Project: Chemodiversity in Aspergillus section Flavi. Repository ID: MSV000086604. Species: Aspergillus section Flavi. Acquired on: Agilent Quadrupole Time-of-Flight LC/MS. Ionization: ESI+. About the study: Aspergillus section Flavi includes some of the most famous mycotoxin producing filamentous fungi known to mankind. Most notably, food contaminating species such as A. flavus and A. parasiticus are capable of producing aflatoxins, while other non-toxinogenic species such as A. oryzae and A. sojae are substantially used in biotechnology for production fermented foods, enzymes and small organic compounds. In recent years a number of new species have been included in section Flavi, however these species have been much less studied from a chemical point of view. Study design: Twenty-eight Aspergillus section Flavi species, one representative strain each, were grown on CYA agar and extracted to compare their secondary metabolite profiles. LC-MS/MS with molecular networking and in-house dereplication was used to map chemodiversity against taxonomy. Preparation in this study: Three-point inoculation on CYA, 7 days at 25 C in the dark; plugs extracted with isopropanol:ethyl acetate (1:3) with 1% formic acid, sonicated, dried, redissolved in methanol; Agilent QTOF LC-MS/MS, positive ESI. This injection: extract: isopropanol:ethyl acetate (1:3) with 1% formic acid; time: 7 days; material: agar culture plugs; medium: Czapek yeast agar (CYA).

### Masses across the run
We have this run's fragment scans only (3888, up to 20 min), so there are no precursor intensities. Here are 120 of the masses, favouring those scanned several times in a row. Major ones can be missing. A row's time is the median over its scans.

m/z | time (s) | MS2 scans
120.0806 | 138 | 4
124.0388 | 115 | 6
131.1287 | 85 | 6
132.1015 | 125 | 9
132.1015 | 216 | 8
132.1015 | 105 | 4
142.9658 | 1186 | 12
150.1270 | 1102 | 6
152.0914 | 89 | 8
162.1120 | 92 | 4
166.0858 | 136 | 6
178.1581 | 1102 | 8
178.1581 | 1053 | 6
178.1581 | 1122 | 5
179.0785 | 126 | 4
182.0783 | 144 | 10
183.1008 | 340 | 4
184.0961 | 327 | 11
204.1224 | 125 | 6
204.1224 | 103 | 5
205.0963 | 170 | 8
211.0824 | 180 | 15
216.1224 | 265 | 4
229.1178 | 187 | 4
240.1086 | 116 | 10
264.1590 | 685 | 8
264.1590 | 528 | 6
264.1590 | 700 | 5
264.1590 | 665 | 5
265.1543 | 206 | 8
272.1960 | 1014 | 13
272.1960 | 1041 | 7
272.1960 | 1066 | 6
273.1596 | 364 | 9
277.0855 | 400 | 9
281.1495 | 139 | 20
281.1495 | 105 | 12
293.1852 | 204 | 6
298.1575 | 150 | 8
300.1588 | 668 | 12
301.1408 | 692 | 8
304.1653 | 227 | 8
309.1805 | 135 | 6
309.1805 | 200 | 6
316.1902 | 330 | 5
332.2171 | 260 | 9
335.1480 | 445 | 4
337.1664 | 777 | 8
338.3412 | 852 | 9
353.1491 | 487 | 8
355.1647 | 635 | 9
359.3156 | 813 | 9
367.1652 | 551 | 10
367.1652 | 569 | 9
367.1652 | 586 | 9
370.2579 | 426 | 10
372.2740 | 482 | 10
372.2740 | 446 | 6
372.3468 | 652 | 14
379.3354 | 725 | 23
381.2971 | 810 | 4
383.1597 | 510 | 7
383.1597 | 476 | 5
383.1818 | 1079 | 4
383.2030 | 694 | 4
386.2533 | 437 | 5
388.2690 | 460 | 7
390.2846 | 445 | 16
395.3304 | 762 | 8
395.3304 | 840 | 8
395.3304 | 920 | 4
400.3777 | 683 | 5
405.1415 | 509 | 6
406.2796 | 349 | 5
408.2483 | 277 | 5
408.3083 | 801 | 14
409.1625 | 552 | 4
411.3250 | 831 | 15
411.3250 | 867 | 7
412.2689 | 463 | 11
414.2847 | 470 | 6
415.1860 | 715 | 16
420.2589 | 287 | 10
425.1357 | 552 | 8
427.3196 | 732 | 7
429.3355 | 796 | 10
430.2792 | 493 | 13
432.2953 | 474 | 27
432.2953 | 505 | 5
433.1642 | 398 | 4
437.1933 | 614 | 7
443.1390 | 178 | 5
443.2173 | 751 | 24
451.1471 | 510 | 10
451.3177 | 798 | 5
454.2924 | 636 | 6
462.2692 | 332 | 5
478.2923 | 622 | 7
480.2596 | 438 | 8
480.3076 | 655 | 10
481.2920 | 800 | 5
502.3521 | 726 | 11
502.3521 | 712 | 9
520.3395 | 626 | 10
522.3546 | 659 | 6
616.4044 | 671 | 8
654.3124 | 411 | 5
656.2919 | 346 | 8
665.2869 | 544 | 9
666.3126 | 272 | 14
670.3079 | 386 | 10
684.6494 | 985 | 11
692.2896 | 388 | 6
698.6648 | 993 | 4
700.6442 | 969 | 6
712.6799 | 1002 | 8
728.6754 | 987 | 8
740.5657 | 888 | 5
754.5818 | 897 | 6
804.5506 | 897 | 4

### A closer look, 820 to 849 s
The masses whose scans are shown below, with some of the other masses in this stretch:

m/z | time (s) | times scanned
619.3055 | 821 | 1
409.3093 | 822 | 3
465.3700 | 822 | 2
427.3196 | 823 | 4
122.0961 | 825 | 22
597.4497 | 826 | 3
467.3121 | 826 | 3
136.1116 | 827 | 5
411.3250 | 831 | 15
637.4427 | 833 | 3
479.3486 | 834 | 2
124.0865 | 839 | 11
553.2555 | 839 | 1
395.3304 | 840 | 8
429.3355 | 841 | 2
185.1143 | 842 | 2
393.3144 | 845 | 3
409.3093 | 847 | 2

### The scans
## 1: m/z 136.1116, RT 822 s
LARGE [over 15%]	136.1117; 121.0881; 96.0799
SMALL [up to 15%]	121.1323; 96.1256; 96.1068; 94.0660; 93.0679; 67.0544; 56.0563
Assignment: Composition C9H14N+; not identified further.
Peaks: 67.0544 C5H7+ (C4H7N lost); 96.0799 C6H10N+ (C3H4 lost); 121.0881 C8H11N+•; 136.1117 C9H14N+ (precursor)

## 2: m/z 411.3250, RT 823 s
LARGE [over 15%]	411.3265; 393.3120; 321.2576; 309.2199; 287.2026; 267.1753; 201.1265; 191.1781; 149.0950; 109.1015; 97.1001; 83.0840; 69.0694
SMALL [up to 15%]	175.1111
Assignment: Composition C28H43O2+; not identified further.
Ranked candidates for C28H42O2 [M+H]+: 3beta-hydroxyergosta-8,14,24(28)-trien-7-one, C=C(CCC(C)C1CC=C2C3=C(CCC21C)C1(C)CCC(O)CC1CC3=O)C(C)C: 0.21; C=C(CCC(C)C1CCC2C3CC(=O)C4=CC(=O)CCC4(C)C3CCC12C)C(C)C: 0.11; CC(C)=C(C)CCC(C)C1CCC2C3C4OC4C4=CC(=O)CCC4(C)C3CCC12C: 0.04; none of these: 0.64
Peaks: 69.0694 C5H9+; 97.1001 C7H13+; 109.1015 C8H13+; 149.0950 C10H13O+; 175.1111 C12H15O+; 191.1781 C14H23+; 201.1265 C14H17O+; 309.2199 C22H29O+ (C6H14O lost); 321.2576 C24H33+ (C4H10O2 lost); 411.3265 C28H43O2+ (precursor)

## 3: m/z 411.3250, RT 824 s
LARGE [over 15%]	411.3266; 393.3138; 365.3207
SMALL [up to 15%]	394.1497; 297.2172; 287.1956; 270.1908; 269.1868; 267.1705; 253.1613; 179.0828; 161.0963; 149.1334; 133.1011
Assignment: Composition C28H43O2+; not identified further.
Ranked candidates: Ananstrep C, CC(C)C(C)C=CC(C)C1CCC2C3=C(CCC21C)C1(C)CCC(O)CC12OC2C3O as [M+H-H2O]+: 0.07; CC(C)C(C)C=CC(C)C1CCC2(O)C3=CC(=O)C45CC4CCC5(C)C3CCC12C as [M+H]+: 0.04; none of these: 0.89
Peaks: 133.1011 C10H13+; 161.0963 C11H13O+; 365.3207 C27H41+ (CH2O2 lost); 393.3138 C28H41O+ (H2O lost); 411.3266 C28H43O2+ (precursor)

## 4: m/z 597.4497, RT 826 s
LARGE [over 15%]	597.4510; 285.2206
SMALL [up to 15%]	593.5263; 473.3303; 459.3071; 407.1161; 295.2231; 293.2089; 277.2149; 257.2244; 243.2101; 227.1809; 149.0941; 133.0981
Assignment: Composition C38H61O5+; not identified further.
Peaks: 243.2101 C18H27+; 285.2206 C20H29O+; 459.3071 C28H43O5+ (C10H18 lost); 597.4510 C38H61O5+ (precursor)

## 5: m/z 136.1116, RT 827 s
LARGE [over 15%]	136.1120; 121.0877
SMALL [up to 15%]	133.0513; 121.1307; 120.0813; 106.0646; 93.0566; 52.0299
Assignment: Composition C9H14N+; not identified further.
Peaks: 93.0566 C6H7N+•; 106.0646 C7H8N+ (C2H6 lost); 120.0813 C8H10N+ (CH4 lost); 121.0877 C8H11N+•; 136.1120 C9H14N+ (precursor)

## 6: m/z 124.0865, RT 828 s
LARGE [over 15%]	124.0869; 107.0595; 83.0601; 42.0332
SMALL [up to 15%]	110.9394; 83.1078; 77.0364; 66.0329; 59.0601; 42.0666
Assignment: Composition C6H10N3+; not identified further.
Peaks: 42.0332 C2H4N+ (C4H6N2 lost); 66.0329 C4H4N+ (C2H6N2 lost); 83.0601 C4H7N2+ (C2H3N lost); 107.0595 C6H7N2+ (NH3 lost); 124.0869 C6H10N3+ (precursor)

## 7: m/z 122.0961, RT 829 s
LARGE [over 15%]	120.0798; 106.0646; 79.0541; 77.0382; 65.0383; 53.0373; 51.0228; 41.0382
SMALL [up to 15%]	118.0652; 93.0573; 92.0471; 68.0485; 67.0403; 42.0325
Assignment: Likely formula C8H11N ([M+H]+, ion C8H12N+).
Ranked candidates for C8H11N [M+H]+: 2,4,6-Trimethylpyridine, Cc1cc(C)nc(C)c1: 0.28; 2,3,6-trimethylpyridine, Cc1ccc(C)c(C)n1: 0.06; 2,3,5-Trimethylpyridine, Cc1cnc(C)c(C)c1: 0.04; none of these: 0.62
Peaks: 41.0382 C3H5+ (C5H7N lost); 51.0228 C4H3+ (C4H9N lost); 65.0383 C5H5+ (C3H7N lost); 68.0485 C4H6N+ (C4H6 lost); 77.0382 C6H5+ (C2H7N lost); 79.0541 C6H7+ (C2H5N lost); 93.0573 C6H7N+•; 106.0646 C7H8N+ (CH4 lost)

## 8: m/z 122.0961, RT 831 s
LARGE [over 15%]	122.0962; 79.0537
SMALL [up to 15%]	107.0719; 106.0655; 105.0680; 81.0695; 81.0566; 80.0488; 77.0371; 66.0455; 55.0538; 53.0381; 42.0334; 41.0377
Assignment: Composition C8H12N+; not identified further.
Peaks: 41.0377 C3H5+ (C5H7N lost); 42.0334 C2H4N+ (C6H8 lost); 53.0381 C4H5+ (C4H7N lost); 55.0538 C4H7+ (C4H5N lost); 79.0537 C6H7+ (C2H5N lost); 81.0695 C6H9+ (C2H3N lost); 106.0655 C7H8N+ (CH4 lost); 107.0719 C7H9N+•; 122.0962 C8H12N+ (precursor)

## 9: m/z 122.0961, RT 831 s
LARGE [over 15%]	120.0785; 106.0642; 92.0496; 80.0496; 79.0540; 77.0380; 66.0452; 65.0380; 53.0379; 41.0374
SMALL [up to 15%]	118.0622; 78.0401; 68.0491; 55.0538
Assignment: Composition C8H12N+; not identified further.
Peaks: 53.0379 C4H5+ (C4H7N lost); 55.0538 C4H7+ (C4H5N lost); 65.0380 C5H5+ (C3H7N lost); 68.0491 C4H6N+ (C4H6 lost); 77.0380 C6H5+ (C2H7N lost); 79.0540 C6H7+ (C2H5N lost); 80.0496 C5H6N+ (C3H6 lost); 92.0496 C6H6N+ (C2H6 lost); 106.0642 C7H8N+ (CH4 lost)

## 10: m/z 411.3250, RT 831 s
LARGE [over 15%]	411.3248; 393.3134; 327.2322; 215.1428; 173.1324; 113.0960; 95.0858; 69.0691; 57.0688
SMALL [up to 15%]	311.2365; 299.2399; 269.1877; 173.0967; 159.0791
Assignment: Composition C28H43O2+; not identified further.
Peaks: 57.0688 C4H9+; 69.0691 C5H9+; 95.0858 C7H11+; 113.0960 C7H13O+; 159.0791 C11H11O+; 173.1324 C13H17+; 215.1428 C15H19O+ (C13H24O lost); 311.2365 C22H31O+ (C6H12O lost); 327.2322 C22H31O2+ (C6H12 lost); 393.3134 C28H41O+ (H2O lost); 411.3248 C28H43O2+ (precursor)

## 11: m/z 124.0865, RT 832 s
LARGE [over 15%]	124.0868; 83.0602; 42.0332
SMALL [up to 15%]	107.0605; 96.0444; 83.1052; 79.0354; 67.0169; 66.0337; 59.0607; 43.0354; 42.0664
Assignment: Composition C6H10N3+; not identified further.
Peaks: 42.0332 C2H4N+ (C4H6N2 lost); 66.0337 C4H4N+ (C2H6N2 lost); 83.0602 C4H7N2+ (C2H3N lost); 124.0868 C6H10N3+ (precursor)

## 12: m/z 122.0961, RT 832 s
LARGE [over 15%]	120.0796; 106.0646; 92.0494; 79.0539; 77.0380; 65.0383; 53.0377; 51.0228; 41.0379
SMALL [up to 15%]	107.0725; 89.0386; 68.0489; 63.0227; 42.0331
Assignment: Likely formula C8H11N ([M+H]+, ion C8H12N+).
Ranked candidates for C8H11N [M+H]+: 2,4,6-Trimethylpyridine, Cc1cc(C)nc(C)c1: 0.28; 2,3,6-trimethylpyridine, Cc1ccc(C)c(C)n1: 0.06; 2,3,5-Trimethylpyridine, Cc1cnc(C)c(C)c1: 0.04; none of these: 0.62
Peaks: 41.0379 C3H5+ (C5H7N lost); 42.0331 C2H4N+ (C6H8 lost); 51.0228 C4H3+ (C4H9N lost); 53.0377 C4H5+ (C4H7N lost); 63.0227 C5H3+ (C3H9N lost); 65.0383 C5H5+ (C3H7N lost); 68.0489 C4H6N+ (C4H6 lost); 77.0380 C6H5+ (C2H7N lost); 79.0539 C6H7+ (C2H5N lost); 92.0494 C6H6N+ (C2H6 lost); 106.0646 C7H8N+ (CH4 lost); 107.0725 C7H9N+•

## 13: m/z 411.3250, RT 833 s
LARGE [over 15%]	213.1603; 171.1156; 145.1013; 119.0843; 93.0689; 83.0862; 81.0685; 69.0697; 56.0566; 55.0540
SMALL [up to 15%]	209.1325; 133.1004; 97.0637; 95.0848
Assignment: Tentative composition C28H43O2+.
Peaks: 55.0540 C4H7+; 69.0697 C5H9+; 83.0862 C6H11+; 93.0689 C7H9+; 95.0848 C7H11+; 97.0637 C6H9O+; 119.0843 C9H11+; 133.1004 C10H13+; 145.1013 C11H13+; 171.1156 C13H15+; 209.1325 C16H17+

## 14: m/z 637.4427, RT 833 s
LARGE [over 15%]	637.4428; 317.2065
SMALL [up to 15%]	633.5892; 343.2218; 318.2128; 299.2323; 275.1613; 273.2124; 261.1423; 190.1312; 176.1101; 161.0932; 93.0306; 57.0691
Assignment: Tentative composition C38H62NaO6+. This scan alone may not settle the call.
Peaks: 57.0691 C4H9+; 93.0306 C4H6NaO+; 161.0932 C9H14NaO+; 275.1613 C15H24NaO3+; 299.2323 C19H32NaO+; 317.2065 C18H30NaO3+; 343.2218 C20H32NaO3+; 637.4428 C38H62NaO6+ (precursor)

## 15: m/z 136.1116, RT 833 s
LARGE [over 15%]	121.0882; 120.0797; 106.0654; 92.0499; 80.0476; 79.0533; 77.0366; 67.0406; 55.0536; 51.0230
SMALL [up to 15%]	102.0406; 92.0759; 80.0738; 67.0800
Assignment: Composition C9H14N+; not identified further.
Peaks: 51.0230 C4H3+ (C5H11N lost); 55.0536 C4H7+ (C5H7N lost); 79.0533 C6H7+ (C3H7N lost); 92.0499 C6H6N+ (C3H8 lost); 106.0654 C7H8N+ (C2H6 lost); 120.0797 C8H10N+ (CH4 lost); 121.0882 C8H11N+•

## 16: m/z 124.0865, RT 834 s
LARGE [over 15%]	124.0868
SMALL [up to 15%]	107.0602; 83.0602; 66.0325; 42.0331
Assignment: Composition C6H10N3+; not identified further.
Peaks: 42.0331 C2H4N+ (C4H6N2 lost); 83.0602 C4H7N2+ (C2H3N lost); 107.0602 C6H7N2+ (NH3 lost); 124.0868 C6H10N3+ (precursor)

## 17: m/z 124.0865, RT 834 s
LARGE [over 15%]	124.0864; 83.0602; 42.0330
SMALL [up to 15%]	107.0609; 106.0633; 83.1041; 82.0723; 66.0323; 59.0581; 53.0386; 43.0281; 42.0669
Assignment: Composition C6H10N3+; not identified further.
Peaks: 42.0330 C2H4N+ (C4H6N2 lost); 83.0602 C4H7N2+ (C2H3N lost); 107.0609 C6H7N2+ (NH3 lost); 124.0864 C6H10N3+ (precursor)

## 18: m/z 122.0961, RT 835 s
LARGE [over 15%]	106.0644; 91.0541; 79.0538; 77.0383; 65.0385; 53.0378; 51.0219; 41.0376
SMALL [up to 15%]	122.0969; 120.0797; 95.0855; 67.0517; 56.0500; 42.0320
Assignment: Likely formula C8H11N ([M+H]+, ion C8H12N+).
Ranked candidates for C8H11N [M+H]+: 2,4,6-Trimethylpyridine, Cc1cc(C)nc(C)c1: 0.28; 2,3,6-trimethylpyridine, Cc1ccc(C)c(C)n1: 0.06; 2,3,5-Trimethylpyridine, Cc1cnc(C)c(C)c1: 0.04; none of these: 0.62
Peaks: 41.0376 C3H5+ (C5H7N lost); 51.0219 C4H3+ (C4H9N lost); 53.0378 C4H5+ (C4H7N lost); 56.0500 C3H6N+ (C5H6 lost); 65.0385 C5H5+ (C3H7N lost); 77.0383 C6H5+ (C2H7N lost); 79.0538 C6H7+ (C2H5N lost); 91.0541 C7H7+ (CH5N lost); 95.0855 C7H11+ (HCN lost); 106.0644 C7H8N+ (CH4 lost); 122.0969 C8H12N+ (precursor)

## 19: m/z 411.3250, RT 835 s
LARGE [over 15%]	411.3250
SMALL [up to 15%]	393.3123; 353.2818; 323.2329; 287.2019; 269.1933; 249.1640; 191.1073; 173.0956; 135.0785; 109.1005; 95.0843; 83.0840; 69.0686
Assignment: Tentative composition C28H43O2+.

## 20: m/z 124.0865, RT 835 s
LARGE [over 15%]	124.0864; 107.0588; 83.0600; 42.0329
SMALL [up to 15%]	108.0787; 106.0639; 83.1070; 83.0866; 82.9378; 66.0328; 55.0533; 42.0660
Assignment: Composition C6H10N3+; not identified further. This scan alone may not settle the call.
Peaks: 42.0329 C2H4N+ (C4H6N2 lost); 66.0328 C4H4N+ (C2H6N2 lost); 83.0600 C4H7N2+ (C2H3N lost); 124.0864 C6H10N3+ (precursor)

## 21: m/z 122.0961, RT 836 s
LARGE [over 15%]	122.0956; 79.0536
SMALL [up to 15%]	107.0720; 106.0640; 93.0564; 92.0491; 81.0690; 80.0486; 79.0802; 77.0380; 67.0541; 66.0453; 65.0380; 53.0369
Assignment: Composition C8H12N+; not identified further.
Peaks: 65.0380 C5H5+ (C3H7N lost); 67.0541 C5H7+ (C3H5N lost); 77.0380 C6H5+ (C2H7N lost); 79.0536 C6H7+ (C2H5N lost); 80.0486 C5H6N+ (C3H6 lost); 81.0690 C6H9+ (C2H3N lost); 92.0491 C6H6N+ (C2H6 lost); 106.0640 C7H8N+ (CH4 lost); 107.0720 C7H9N+•; 122.0956 C8H12N+ (precursor)

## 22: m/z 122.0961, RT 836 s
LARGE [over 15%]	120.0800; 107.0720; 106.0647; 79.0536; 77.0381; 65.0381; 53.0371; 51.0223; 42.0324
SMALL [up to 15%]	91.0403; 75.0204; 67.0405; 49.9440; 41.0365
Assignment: Composition C8H12N+; not identified further.
Peaks: 51.0223 C4H3+ (C4H9N lost); 65.0381 C5H5+ (C3H7N lost); 77.0381 C6H5+ (C2H7N lost); 79.0536 C6H7+ (C2H5N lost); 106.0647 C7H8N+ (CH4 lost); 107.0720 C7H9N+•

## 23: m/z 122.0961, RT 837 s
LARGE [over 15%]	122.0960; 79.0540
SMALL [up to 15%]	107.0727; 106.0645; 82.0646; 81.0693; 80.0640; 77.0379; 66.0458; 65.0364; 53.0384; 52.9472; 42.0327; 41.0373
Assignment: Likely formula C8H11N ([M+H]+, ion C8H12N+). Likely class: Pyridines and derivatives.
Ranked candidates for C8H11N [M+H]+: 2,4,6-Trimethylpyridine, Cc1cc(C)nc(C)c1: 0.48; 2,3,6-trimethylpyridine, Cc1ccc(C)c(C)n1: 0.06; none of these: 0.46
Peaks: 53.0384 C4H5+ (C4H7N lost); 77.0379 C6H5+ (C2H7N lost); 79.0540 C6H7+ (C2H5N lost); 81.0693 C6H9+ (C2H3N lost); 82.0646 C5H8N+ (C3H4 lost); 106.0645 C7H8N+ (CH4 lost); 107.0727 C7H9N+•; 122.0960 C8H12N+ (precursor)

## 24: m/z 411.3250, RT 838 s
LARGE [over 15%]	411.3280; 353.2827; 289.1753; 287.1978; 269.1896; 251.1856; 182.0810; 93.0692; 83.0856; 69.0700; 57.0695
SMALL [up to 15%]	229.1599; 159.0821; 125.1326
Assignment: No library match. No confident formula. Small ions: 125.1326 C9H17+, 93.0692 C7H9+, 83.0856 C6H11+, 69.0700 C5H9+, 57.0695 C4H9+.

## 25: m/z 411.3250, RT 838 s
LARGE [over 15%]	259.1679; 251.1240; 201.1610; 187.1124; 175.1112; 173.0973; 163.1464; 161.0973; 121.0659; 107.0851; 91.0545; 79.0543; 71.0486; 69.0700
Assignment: Composition C28H43O2+; not identified further.

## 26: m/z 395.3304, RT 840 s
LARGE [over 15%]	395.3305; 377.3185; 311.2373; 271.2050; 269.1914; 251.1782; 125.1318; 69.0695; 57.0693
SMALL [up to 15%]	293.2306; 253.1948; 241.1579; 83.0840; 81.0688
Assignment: Composition C28H43O+; not identified further.
Peaks: 57.0693 C4H9+; 69.0695 C5H9+; 81.0688 C6H9+; 125.1318 C9H17+; 241.1579 C17H21O+ (C11H22 lost); 251.1782 C19H23+ (C9H20O lost); 253.1948 C19H25+ (C9H18O lost); 271.2050 C19H27O+ (C9H16 lost); 311.2373 C22H31O+ (C6H12 lost); 377.3185 C28H41+ (H2O lost); 395.3305 C28H43O+ (precursor)

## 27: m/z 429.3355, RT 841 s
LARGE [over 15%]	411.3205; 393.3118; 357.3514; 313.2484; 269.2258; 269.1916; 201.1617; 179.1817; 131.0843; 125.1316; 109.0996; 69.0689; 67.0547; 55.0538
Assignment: Composition C28H45O3+; not identified further.
Peaks: 55.0538 C4H7+; 67.0547 C5H7+; 69.0689 C5H9+; 125.1316 C9H17+; 131.0843 C10H11+; 269.2258 C20H29+ (C8H16O3 lost); 357.3514 C26H45+ (C2O3 lost)

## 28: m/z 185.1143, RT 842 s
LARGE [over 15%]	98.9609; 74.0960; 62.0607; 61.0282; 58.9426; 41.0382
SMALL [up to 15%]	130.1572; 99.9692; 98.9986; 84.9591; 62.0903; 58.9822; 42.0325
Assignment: Reads as inorganic or metal-containing ion. This scan alone may not settle the call.

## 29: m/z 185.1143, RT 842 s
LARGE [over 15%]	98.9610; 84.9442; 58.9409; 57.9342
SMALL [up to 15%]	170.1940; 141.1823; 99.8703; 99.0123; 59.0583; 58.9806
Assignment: Reads as inorganic or metal-containing ion.

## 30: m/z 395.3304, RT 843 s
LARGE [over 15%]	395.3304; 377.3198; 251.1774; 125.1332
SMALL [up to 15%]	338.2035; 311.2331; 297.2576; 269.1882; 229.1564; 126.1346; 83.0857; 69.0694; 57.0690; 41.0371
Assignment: Tentative composition C28H43O+.

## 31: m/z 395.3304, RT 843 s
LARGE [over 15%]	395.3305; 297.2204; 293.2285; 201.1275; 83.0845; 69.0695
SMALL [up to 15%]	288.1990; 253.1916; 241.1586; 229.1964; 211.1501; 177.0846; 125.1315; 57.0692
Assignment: Tentative composition C28H43O+.
Peaks: 57.0692 C4H9+; 69.0695 C5H9+; 83.0845 C6H11+; 125.1315 C9H17+; 201.1275 C14H17O+ (C14H26 lost); 241.1586 C17H21O+ (C11H22 lost); 297.2204 C21H29O+ (C7H14 lost); 395.3305 C28H43O+ (precursor)

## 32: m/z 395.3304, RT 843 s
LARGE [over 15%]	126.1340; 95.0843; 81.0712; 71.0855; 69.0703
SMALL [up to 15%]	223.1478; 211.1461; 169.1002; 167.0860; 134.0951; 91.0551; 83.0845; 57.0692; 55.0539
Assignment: Composition C28H43O+; not identified further. This scan alone may not settle the call.
Ranked candidates: dehydroergosterol, CC(C)C(C)C=CC(C)C1CCC2C3=CC=C4CC(O)CCC4(C)C3=CCC21C as [M+H]+: 0.22; Cerevisterol, CC(C)C(C)C=CC(C)C1CCC2C3=CC(O)C4(O)CC(O)CCC4(C)C3CCC21C as [M+H-2H2O]+: 0.05; 5,6-Epoxyergosterol, CC(C)C(C)C=CC(C)C1CCC2C3=CC4OC45CC(O)CCC5(C)C3CCC21C as [M+H-H2O]+: 0.05; CC(C)C(C)C=CC(C)C1CCC2C3=C(C(O)CC21C)C1(C)CCC(O)CC1=CC3 as [M+H-H2O]+: 0.04; none of these: 0.64
Peaks: 55.0539 C4H7+; 57.0692 C4H9+; 69.0703 C5H9+; 71.0855 C5H11+; 83.0845 C6H11+; 95.0843 C7H11+; 167.0860 C13H11+; 169.1002 C13H13+; 223.1478 C17H19+ (C11H24O lost)

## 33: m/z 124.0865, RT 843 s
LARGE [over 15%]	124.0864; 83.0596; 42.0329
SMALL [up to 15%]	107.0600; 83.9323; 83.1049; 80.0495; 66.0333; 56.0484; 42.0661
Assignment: Composition C6H10N3+; not identified further. This scan alone may not settle the call.
Peaks: 42.0329 C2H4N+ (C4H6N2 lost); 66.0333 C4H4N+ (C2H6N2 lost); 83.0596 C4H7N2+ (C2H3N lost); 107.0600 C6H7N2+ (NH3 lost); 124.0864 C6H10N3+ (precursor)

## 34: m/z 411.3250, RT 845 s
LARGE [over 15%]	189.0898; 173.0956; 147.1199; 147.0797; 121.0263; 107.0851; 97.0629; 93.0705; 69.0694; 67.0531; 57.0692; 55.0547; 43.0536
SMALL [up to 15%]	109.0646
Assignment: Tentative composition C28H43O2+.
Peaks: 43.0536 C3H7+; 55.0547 C4H7+; 57.0692 C4H9+; 67.0531 C5H7+; 69.0694 C5H9+; 93.0705 C7H9+; 107.0851 C8H11+; 109.0646 C7H9O+; 147.0797 C10H11O+; 173.0956 C12H13O+; 189.0898 C12H13O2+

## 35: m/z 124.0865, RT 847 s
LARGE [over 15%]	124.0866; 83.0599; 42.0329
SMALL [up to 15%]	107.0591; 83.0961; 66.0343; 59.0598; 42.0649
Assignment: Composition C6H10N3+; not identified further. This scan alone may not settle the call.
Peaks: 42.0329 C2H4N+ (C4H6N2 lost); 66.0343 C4H4N+ (C2H6N2 lost); 83.0599 C4H7N2+ (C2H3N lost); 107.0591 C6H7N2+ (NH3 lost); 124.0866 C6H10N3+ (precursor)

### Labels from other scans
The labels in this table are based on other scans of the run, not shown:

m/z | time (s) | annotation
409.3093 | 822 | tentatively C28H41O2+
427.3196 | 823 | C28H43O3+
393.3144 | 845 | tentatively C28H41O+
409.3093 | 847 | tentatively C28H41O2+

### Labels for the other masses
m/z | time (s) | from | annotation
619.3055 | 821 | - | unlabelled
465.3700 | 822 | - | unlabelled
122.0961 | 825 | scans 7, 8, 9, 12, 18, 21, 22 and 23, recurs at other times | probably C8H11N [M+H]+ (perhaps background, or a peak's tail)
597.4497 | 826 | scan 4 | C38H61O5+
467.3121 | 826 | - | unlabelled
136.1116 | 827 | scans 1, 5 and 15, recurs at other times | C9H14N+ (perhaps background, or a peak's tail)
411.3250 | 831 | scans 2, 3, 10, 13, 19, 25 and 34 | C28H43O2+
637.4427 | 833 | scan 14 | tentatively C38H62NaO6+
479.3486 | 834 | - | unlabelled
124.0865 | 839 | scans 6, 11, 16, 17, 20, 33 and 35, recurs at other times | C6H10N3+ (perhaps background, or a peak's tail)
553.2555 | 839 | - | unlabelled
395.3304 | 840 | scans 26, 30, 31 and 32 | C28H43O+
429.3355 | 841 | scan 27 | C28H45O3+
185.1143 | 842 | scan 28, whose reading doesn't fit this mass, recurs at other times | unlabelled (perhaps background, or a peak's tail)